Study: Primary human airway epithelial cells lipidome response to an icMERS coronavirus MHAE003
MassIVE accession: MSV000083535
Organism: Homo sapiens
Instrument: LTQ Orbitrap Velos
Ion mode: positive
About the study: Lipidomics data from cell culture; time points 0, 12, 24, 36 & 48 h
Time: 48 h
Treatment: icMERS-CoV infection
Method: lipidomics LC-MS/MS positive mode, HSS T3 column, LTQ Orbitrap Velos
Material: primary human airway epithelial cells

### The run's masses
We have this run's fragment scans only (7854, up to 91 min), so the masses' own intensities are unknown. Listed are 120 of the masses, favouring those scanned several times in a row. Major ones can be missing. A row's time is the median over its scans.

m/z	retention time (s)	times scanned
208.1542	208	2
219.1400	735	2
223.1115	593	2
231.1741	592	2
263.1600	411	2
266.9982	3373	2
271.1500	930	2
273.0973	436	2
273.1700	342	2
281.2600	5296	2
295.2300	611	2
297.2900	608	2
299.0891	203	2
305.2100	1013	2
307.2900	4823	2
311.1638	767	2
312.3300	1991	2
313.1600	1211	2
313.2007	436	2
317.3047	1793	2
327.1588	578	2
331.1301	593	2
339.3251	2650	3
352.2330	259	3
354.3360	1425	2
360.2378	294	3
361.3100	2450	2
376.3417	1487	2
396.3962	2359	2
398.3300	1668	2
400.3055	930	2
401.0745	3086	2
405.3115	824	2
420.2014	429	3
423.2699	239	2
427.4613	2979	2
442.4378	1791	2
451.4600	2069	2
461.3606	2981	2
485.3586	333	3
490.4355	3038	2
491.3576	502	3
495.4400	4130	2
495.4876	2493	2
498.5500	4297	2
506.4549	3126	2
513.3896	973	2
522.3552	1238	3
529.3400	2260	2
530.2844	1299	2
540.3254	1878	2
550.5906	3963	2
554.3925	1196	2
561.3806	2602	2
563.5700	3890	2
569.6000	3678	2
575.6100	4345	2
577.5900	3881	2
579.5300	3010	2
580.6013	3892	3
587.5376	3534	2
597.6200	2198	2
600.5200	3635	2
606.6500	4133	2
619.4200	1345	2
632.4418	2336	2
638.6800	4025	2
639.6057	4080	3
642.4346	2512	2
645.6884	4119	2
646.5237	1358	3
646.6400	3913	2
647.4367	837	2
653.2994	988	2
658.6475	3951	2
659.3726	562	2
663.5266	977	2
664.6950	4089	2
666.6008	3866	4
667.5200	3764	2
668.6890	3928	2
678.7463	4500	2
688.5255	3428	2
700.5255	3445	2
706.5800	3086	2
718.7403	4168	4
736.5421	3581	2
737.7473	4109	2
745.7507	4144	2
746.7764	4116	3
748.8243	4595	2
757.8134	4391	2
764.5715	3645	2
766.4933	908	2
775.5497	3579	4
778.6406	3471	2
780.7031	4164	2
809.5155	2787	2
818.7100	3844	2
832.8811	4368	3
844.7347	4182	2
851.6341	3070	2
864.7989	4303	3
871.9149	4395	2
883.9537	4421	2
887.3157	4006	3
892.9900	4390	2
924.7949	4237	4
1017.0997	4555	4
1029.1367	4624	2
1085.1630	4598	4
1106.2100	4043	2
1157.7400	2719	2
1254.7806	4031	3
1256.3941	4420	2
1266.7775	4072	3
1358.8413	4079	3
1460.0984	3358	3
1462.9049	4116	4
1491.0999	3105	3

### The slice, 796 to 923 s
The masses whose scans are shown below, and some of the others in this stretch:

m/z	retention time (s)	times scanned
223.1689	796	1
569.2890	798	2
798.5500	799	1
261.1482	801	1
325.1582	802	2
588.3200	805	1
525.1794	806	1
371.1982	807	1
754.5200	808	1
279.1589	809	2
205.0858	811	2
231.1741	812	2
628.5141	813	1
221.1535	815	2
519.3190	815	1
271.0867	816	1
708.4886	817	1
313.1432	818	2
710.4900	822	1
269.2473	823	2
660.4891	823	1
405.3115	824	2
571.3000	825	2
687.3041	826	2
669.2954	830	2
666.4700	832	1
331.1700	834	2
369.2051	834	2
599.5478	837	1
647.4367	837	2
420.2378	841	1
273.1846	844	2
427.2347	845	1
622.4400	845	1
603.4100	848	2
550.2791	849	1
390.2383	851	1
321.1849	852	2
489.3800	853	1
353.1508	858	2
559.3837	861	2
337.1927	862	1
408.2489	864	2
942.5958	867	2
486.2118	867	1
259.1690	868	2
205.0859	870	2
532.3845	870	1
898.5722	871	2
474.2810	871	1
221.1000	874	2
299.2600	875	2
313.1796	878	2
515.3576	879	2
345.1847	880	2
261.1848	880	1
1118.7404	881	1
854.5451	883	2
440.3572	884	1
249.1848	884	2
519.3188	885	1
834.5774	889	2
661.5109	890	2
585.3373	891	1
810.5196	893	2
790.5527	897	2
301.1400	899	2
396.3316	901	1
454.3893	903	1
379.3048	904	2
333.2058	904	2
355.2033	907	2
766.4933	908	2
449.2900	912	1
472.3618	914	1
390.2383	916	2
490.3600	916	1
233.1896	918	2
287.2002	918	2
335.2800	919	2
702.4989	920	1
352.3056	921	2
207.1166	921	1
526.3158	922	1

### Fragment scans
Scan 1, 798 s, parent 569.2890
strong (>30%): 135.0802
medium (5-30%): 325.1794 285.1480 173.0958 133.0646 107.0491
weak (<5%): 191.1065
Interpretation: [M+H]+ of C36H40O6; a weak lead is CC(C)(c1ccc(O)cc1)c1ccc(OCC(O)COc2ccc(C(C)(C)c3ccc(OCC4CO4)cc3)cc2)cc1 or something close to it. Confidence 0.51. Likely class: Benzene and substituted derivatives.
Peak assignments:
- 325.1794 C21H25O3+
- 285.1480 C18H21O3+
- 173.0958 C12H13O+
- 135.0802 C9H11O+
- 133.0646 C9H9O+
- 107.0491 C7H7O+

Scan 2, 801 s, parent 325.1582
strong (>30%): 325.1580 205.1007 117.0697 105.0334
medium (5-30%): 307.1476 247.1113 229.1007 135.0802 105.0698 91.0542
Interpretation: Ion formula C24H21O+; adduct and structure open. Confidence 0.95.
Peak assignments:
- 325.1580 precursor
- 307.1476 C24H19+ (loss of H2O)
- 247.1113 C18H15O+ (loss of C6H6)
- 229.1007 C18H13+ (loss of C6H8O)
- 205.1007 C16H13+
- 135.0802 C9H11O+
- 117.0697 C9H9+
- 105.0698 C8H9+
- 105.0334 C7H5O+
- 91.0542 C7H7+

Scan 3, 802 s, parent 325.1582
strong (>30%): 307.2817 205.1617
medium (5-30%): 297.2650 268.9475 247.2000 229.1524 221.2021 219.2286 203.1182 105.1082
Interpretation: Ion formula C24H21O+; adduct and structure open. This scan alone may not settle the call. Much of the strong signal is not assigned to this ion.

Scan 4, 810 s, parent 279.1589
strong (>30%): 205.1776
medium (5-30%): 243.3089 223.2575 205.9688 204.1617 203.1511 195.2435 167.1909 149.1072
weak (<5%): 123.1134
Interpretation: Tentative composition C16H23O4+. This scan alone may not settle the call. Much of the strong signal is not assigned to this ion.

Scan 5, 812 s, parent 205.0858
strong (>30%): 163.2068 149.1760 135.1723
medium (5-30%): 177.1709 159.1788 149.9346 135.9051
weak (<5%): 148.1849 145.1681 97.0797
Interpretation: Tentative composition C12H13O3+. This scan alone may not settle the call. Much of the strong signal is not assigned to this ion.

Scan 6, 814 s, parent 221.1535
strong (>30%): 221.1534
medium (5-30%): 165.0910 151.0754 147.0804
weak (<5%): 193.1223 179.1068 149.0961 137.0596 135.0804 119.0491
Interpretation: C14H21O2+; most likely C14H20O2 as [M+H]+. No structure assigned. Confidence 0.96. Likely class: Organooxygen compounds.
Peak assignments:
- 221.1534 precursor
- 193.1223 C12H17O2+ (loss of C2H4)
- 179.1068 C11H15O2+ (loss of C3H6)
- 165.0910 C10H13O2+ (loss of C4H8)
- 151.0754 C9H11O2+ (loss of C5H10)
- 149.0961 C10H13O+ (loss of C4H8O)
- 147.0804 C10H11O+ (loss of C4H10O)
- 137.0596 C8H9O2+ (loss of C6H12)
- 135.0804 C9H11O+ (loss of C5H10O)
- 119.0491 C8H7O+

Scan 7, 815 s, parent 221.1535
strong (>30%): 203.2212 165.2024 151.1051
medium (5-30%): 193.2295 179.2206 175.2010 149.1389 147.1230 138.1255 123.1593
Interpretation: Ion formula C14H21O2+; adduct and structure open. This scan alone may not settle the call. Much of the strong signal is not assigned to this ion.

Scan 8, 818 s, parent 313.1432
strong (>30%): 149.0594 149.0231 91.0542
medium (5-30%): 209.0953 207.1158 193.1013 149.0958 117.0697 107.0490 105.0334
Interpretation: [M+H]+ of C19H20O4; a weak lead is Benzyl butyl phthalate, CCCCOC(=O)c1ccccc1C(=O)OCc1ccccc1 or something close to it. Confidence 0.69. Likely class: Benzene and substituted derivatives.
Peak assignments:
- 209.0953 C15H13O+
- 207.1158 C16H15+
- 193.1013 C15H13+
- 149.0958 C10H13O+
- 149.0594 C9H9O2+
- 149.0231 C8H5O3+
- 117.0697 C9H9+
- 107.0490 C7H7O+
- 105.0334 C7H5O+
- 91.0542 C7H7+

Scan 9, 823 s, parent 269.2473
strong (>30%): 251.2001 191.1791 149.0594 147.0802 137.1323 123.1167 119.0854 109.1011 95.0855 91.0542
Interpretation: C17H33O2+; most likely C17H32O2 as [M+H]+. No structure assigned. Confidence 0.85.
Peak assignments:
- 191.1791 C14H23+
- 137.1323 C10H17+
- 123.1167 C9H15+
- 119.0854 C9H11+
- 109.1011 C8H13+
- 95.0855 C7H11+
- 91.0542 C7H7+

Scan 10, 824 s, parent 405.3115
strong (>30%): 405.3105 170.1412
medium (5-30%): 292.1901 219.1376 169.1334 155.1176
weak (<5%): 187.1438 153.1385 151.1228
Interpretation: Tentative composition C24H41N2O3+. This scan alone may not settle the call. Confidence 0.73.
Peak assignments:
- 405.3105 precursor
- 292.1901 C17H26NO3+
- 219.1376 C14H19O2+
- 169.1334 C9H17N2O+
- 155.1176 C8H15N2O+

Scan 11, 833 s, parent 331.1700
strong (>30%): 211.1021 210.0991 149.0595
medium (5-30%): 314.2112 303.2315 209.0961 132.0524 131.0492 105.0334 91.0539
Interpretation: Low-mass fragments fit 91.0539 C7H7+. Possible markers: 91.0539 (benzyl or tropylium).

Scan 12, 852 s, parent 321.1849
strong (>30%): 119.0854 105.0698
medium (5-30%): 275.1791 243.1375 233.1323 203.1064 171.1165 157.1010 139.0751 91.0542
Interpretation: C22H25O2+; most likely C22H24O2 as [M+H]+. No structure assigned. Confidence 0.88.
Peak assignments:
- 275.1791 C21H23+ (loss of CH2O2)
- 243.1375 C16H19O2+ (loss of C6H6)
- 233.1323 C18H17+ (loss of C4H8O2)
- 203.1064 C13H15O2+
- 171.1165 C13H15+
- 157.1010 C12H13+
- 139.0751 C8H11O2+
- 119.0854 C9H11+
- 105.0698 C8H9+
- 91.0542 C7H7+

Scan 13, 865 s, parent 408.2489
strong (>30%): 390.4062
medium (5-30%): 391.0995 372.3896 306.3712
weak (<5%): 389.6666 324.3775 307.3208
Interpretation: Tentative composition C21H34N3O5+. This scan alone may not settle the call. Much of the strong signal is not assigned to this ion.

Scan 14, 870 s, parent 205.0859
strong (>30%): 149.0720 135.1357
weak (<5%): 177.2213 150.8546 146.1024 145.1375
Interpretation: Tentative composition C12H13O3+. This scan alone may not settle the call. Much of the strong signal is not assigned to this ion.

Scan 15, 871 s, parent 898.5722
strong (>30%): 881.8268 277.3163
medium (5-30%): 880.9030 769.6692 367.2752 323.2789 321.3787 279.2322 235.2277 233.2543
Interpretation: Ion formula C44H84NO17+; adduct and structure open. This scan alone may not settle the call. Much of the strong signal is not assigned to this ion.

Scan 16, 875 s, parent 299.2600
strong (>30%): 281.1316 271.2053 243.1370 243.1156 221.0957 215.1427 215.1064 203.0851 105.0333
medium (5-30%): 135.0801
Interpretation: Not annotated.

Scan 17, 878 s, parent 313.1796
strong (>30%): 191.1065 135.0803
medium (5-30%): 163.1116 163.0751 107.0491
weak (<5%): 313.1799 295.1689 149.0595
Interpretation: Ion formula C20H25O3+; adduct and structure open. Confidence 1.00.
Peak assignments:
- 313.1799 precursor
- 191.1065 C12H15O2+
- 163.1116 C11H15O+
- 163.0751 C10H11O2+
- 135.0803 C9H11O+
- 107.0491 C7H7O+

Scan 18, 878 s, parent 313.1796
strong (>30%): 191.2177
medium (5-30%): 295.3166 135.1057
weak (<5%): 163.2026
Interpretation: Ion formula C20H25O3+; adduct and structure open. This scan alone may not settle the call. Much of the strong signal is not assigned to this ion.

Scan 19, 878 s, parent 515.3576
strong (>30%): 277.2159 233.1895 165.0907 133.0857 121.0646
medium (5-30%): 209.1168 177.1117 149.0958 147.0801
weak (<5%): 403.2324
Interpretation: Tentatively CC(C)(C)CC(C)(C)c1ccc(OCCOCCOCCOCCOCCOCCOCCO)cc1 (C28H50O8, [M+H]+). Confidence 0.67. Likely class: Benzene and substituted derivatives.
Ranked candidates for C28H50O8 [M+H]+:
- CC(C)(C)CC(C)(C)c1ccc(OCCOCCOCCOCCOCCOCCOCCO)cc1, p=0.67
- CCCCCCCCc1ccc(OCCOCCOCCOCCOCCOCCOCCO)cc1, p=0.03
- other, p=0.30
Peak assignments:
- 403.2324 C20H35O8+
- 277.2159 C18H29O2+
- 233.1895 C16H25O+
- 209.1168 C12H17O3+
- 165.0907 C10H13O2+
- 149.0958 C10H13O+
- 147.0801 C10H11O+
- 121.0646 C8H9O+

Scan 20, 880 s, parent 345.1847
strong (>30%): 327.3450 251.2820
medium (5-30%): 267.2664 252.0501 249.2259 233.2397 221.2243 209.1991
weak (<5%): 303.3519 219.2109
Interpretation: Tentative composition C24H25O2+. This scan alone may not settle the call. Much of the strong signal is not assigned to this ion.

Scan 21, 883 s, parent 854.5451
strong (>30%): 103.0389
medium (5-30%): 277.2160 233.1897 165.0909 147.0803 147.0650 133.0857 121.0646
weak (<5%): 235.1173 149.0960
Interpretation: [M+NH4]+ of C42H76O16; a weak lead is CCCCCCCCc1ccc(OCCOCCOCCOCCOCCOCCOCCOCCOCCOCCOCCOCCOCCOCC(=O)O)cc1 or something close to it. Confidence 0.51.
Peak assignments:
- 277.2160 C18H29O2+
- 233.1897 C16H25O+
- 165.0909 C10H13O2+
- 147.0803 C10H11O+
- 147.0650 C6H11O4+
- 133.0857 C6H13O3+
- 121.0646 C8H9O+
- 103.0389 C4H7O3+

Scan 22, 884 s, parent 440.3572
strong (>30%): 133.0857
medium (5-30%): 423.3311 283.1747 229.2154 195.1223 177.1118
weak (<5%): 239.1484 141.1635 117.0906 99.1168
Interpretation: C22H50NO7+; most likely C22H46O7 as [M+NH4]+. No structure assigned. Confidence 1.00.
Ranked candidates for C22H46O7 [M+NH4]+:
- CCCCCCCCCCOCCOCCOCCOCCOCCOCCO, p=0.48
- CC(C)CCCCCCCOCCOCCOCCOCCOCCOCCO, p=0.05
- other, p=0.47
Peak assignments:
- 423.3311 C22H47O7+ (loss of NH3)
- 283.1747 C12H27O7+
- 239.1484 C10H23O6+
- 229.2154 C14H29O2+
- 195.1223 C8H19O5+
- 177.1118 C8H17O4+
- 141.1635 C10H21+
- 133.0857 C6H13O3+
- 117.0906 C6H13O2+

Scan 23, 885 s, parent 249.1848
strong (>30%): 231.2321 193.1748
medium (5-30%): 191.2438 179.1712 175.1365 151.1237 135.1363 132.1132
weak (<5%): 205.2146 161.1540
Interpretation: Ion formula C16H25O2+; adduct and structure open. This scan alone may not settle the call. Much of the strong signal is not assigned to this ion.

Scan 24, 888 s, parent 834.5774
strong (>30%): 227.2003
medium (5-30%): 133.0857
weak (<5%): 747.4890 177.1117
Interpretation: [M+NH4]+ of C40H80O16; a weak lead is CCCCCCCCCCCC(=O)OCCOCCOCCOCCOCCOCCOCCOCCOCCOCCOCCOCCOCCOCCO or something close to it. Confidence 0.51.
Peak assignments:
- 227.2003 C14H27O2+
- 133.0857 C6H13O3+

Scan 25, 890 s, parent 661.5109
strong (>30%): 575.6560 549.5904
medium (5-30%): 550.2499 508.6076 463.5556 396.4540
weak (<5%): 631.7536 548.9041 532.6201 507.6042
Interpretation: Reads as inorganic or metal-containing ion. This scan alone may not settle the call. Confidence 0.76.

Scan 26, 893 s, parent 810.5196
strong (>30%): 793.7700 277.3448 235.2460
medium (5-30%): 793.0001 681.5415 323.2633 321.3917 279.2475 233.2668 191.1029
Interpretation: Ion formula C40H76NO15+; adduct and structure open. This scan alone may not settle the call. Much of the strong signal is not assigned to this ion.

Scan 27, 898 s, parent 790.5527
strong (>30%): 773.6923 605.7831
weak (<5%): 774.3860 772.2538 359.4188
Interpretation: Tentative composition C38H80NO15+. This scan alone may not settle the call. Much of the strong signal is not assigned to this ion.

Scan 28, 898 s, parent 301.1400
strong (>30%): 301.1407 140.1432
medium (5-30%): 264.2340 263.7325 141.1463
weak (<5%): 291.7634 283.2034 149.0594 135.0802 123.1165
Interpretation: Tentative composition C16H22NaO4+. Another ion of the same compound would help confirm this.

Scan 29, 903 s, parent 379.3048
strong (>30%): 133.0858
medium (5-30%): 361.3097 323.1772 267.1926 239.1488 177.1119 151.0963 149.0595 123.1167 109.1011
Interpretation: C20H43O6+; most likely C20H42O6 as [M+H]+. No structure assigned. Confidence 0.99. Likely class: Organooxygen compounds.
Ranked candidates for C20H42O6 [M+H]+:
- 2-[2-[2-[2-(2-decoxyethoxy)ethoxy]ethoxy]ethoxy]ethanol, CCCCCCCCCCOCCOCCOCCOCCOCCO, p=0.38
- CCCCCCC(C)CCOCCOCCOCCOCCOCCO, p=0.03
- other, p=0.59
Peak assignments:
- 239.1488 C10H23O6+
- 177.1119 C8H17O4+
- 151.0963 C6H15O4+
- 133.0858 C6H13O3+
- 123.1167 C9H15+
- 109.1011 C8H13+

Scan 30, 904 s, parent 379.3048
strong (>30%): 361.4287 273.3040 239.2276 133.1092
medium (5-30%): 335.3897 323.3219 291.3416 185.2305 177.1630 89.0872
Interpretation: Ion formula C20H43O6+; adduct and structure open. This scan alone may not settle the call. Much of the strong signal is not assigned to this ion.

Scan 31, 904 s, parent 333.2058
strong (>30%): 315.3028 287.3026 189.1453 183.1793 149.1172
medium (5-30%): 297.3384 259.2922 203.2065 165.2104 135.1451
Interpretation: Ion formula C20H29O4+; adduct and structure open. This scan alone may not settle the call. Much of the strong signal is not assigned to this ion.

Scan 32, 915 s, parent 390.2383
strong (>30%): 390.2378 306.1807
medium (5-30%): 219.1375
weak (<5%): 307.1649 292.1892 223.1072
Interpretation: C21H32N3O4+; most likely C21H31N3O4 as [M+H]+. No structure assigned. Confidence 0.76.
Peak assignments:
- 390.2378 precursor
- 306.1807 C16H24N3O3+ (loss of C5H8O)
- 219.1375 C14H19O2+

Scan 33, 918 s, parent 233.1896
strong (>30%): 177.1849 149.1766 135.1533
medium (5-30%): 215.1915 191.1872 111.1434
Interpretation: Ion formula C16H25O+; adduct and structure open. This scan alone may not settle the call. Much of the strong signal is not assigned to this ion.

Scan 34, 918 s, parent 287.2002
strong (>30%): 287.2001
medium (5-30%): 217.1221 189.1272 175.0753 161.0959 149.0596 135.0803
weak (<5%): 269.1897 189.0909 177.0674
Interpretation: Ion formula C19H27O2+; adduct and structure open. Confidence 0.93.
Peak assignments:
- 287.2001 precursor
- 269.1897 C19H25O+ (loss of H2O)
- 217.1221 C14H17O2+ (loss of C5H10)
- 189.1272 C13H17O+ (loss of C6H10O)
- 189.0909 C12H13O2+ (loss of C7H14)
- 175.0753 C11H11O2+
- 161.0959 C11H13O+
- 149.0596 C9H9O2+
- 135.0803 C9H11O+

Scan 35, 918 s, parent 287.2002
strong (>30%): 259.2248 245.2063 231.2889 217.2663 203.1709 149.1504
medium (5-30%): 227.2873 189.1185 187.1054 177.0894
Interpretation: Ion formula C19H27O2+; adduct and structure open. This scan alone may not settle the call. Much of the strong signal is not assigned to this ion.

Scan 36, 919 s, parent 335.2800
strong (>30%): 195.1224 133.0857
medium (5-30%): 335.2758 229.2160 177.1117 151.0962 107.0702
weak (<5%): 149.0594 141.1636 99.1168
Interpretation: [M+H]+ of C18H38O5; a weak lead is 2-[2-[2-(2-decoxyethoxy)ethoxy]ethoxy]ethanol, CCCCCCCCCCOCCOCCOCCOCCO or something close to it. Confidence 0.63. Likely class: Organooxygen compounds.
Peak assignments:
- 335.2758 precursor
- 229.2160 C14H29O2+
- 195.1224 C8H19O5+
- 151.0962 C6H15O4+
- 107.0702 C4H11O3+

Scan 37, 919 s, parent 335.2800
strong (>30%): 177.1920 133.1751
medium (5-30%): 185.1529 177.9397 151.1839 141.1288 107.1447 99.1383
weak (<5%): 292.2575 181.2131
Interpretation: Ion formula C18H39O5+; adduct and structure open. This scan alone may not settle the call. Much of the strong signal is not assigned to this ion.

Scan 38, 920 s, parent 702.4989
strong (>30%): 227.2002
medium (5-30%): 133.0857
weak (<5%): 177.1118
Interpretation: Likely CCCCCCCCCCCC(=O)OCCOCCOCCOCCOCCOCCOCCOCCOCCOCCOCCO or a close isomer (C34H68O13, [M+NH4]+). Confidence 0.75.
Peak assignments:
- 227.2002 C14H27O2+
- 133.0857 C6H13O3+

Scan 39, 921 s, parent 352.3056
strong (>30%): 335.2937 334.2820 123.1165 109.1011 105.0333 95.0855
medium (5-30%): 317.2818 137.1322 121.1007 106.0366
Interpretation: Low-mass fragments fit 137.1322 C10H17+, 123.1165 C9H15+, 121.1007 C9H13+, 109.1011 C8H13+, 95.0855 C7H11+.

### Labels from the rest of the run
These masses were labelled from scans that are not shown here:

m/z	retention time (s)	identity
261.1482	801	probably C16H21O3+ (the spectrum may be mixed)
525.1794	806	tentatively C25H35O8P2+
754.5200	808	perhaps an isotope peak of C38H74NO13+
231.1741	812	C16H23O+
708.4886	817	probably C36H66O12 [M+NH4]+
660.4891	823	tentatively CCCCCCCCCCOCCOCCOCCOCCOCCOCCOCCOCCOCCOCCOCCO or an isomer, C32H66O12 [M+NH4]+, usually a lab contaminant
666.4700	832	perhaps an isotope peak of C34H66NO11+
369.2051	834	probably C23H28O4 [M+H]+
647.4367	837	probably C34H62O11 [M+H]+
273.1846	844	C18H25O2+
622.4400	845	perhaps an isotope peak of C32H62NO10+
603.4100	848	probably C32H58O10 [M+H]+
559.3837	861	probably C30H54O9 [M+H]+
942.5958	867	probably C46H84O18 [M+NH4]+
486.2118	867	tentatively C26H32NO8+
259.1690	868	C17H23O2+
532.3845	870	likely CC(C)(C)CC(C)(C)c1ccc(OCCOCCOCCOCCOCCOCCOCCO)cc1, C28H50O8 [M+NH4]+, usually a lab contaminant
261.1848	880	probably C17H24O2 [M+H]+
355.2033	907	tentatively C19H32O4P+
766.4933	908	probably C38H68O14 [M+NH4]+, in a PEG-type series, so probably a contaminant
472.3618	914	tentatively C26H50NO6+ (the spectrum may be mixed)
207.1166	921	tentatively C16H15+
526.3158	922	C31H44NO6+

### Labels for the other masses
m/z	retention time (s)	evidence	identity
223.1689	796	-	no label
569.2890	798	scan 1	tentatively CC(C)(c1ccc(O)cc1)c1ccc(OCC(O)COc2ccc(C(C)(C)c3ccc(OCC4CO4)cc3)cc2)cc1 or an isomer, C36H40O6 [M+H]+, usually a lab contaminant
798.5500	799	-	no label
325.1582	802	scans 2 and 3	C24H21O+
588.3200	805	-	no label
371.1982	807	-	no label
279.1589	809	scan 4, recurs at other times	tentatively C16H23O4+ (the spectrum may be mixed) (perhaps background, or a peak's tail)
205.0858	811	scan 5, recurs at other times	tentatively C12H13O3+ (the spectrum may be mixed) (perhaps background, or a peak's tail)
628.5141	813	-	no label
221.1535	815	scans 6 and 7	probably C14H20O2 [M+H]+
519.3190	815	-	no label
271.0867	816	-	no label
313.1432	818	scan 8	tentatively Benzyl butyl phthalate or an isomer, C19H20O4 [M+H]+, usually a lab contaminant
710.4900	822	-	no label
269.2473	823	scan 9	probably C17H32O2 [M+H]+
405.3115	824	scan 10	tentatively C24H41N2O3+
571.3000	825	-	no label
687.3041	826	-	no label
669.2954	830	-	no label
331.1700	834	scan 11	no label
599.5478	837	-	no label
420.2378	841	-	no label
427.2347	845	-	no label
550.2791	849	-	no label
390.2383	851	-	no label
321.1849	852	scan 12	probably C22H24O2 [M+H]+
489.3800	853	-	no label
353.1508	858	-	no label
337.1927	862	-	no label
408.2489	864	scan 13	tentatively C21H34N3O5+ (the spectrum may be mixed)
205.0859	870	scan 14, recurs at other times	tentatively C12H13O3+ (the spectrum may be mixed) (perhaps background, or a peak's tail)
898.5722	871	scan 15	probably C44H84NO17+ (the spectrum may be mixed)
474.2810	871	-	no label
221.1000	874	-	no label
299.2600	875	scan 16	no label
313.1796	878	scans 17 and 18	C20H25O3+
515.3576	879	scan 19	tentatively CC(C)(C)CC(C)(C)c1ccc(OCCOCCOCCOCCOCCOCCOCCO)cc1, C28H50O8 [M+H]+, usually a lab contaminant
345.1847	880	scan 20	tentatively C24H25O2+ (the spectrum may be mixed)
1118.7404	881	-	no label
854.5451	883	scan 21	tentatively CCCCCCCCc1ccc(OCCOCCOCCOCCOCCOCCOCCOCCOCCOCCOCCOCCOCCOCC(=O)O)cc1 or an isomer, C42H76O16 [M+NH4]+, usually a lab contaminant
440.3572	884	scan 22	probably C22H46O7 [M+NH4]+
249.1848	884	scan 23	probably C16H25O2+ (the spectrum may be mixed)
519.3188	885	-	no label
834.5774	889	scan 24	tentatively CCCCCCCCCCCC(=O)OCCOCCOCCOCCOCCOCCOCCOCCOCCOCCOCCOCCOCCOCCO or an isomer, C40H80O16 [M+NH4]+, usually a lab contaminant
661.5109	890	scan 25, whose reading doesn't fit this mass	no label
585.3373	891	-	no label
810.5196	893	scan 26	probably C40H76NO15+ (the spectrum may be mixed), in a PEG-type series, so probably a contaminant
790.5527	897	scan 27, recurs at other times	tentatively C38H80NO15+ (the spectrum may be mixed) (perhaps background, or a peak's tail)
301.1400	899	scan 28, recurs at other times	tentatively C16H22NaO4+ (perhaps background, or a peak's tail)
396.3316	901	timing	probably [M+NH4]+ of the molecule that gives 379.3048 (C20H42O6)
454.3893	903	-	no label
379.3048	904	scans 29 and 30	probably C20H42O6 [M+H]+
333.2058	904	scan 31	probably C20H29O4+ (the spectrum may be mixed)
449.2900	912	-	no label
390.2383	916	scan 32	probably C21H31N3O4 [M+H]+
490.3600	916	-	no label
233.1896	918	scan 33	probably C16H25O+ (the spectrum may be mixed)
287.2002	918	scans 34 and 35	C19H27O2+
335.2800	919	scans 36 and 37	tentatively 2-[2-[2-(2-decoxyethoxy)ethoxy]ethoxy]ethanol or an isomer, C18H38O5 [M+H]+, usually a lab contaminant
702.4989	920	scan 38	likely CCCCCCCCCCCC(=O)OCCOCCOCCOCCOCCOCCOCCOCCOCCOCCOCCO or an isomer, C34H68O13 [M+NH4]+, usually a lab contaminant
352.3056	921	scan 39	no label

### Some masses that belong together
- At 904 s, 2 masses probably come from one molecule, C20H42O6: 379.3048 [M+H]+ and 396.3316 [M+NH4]+.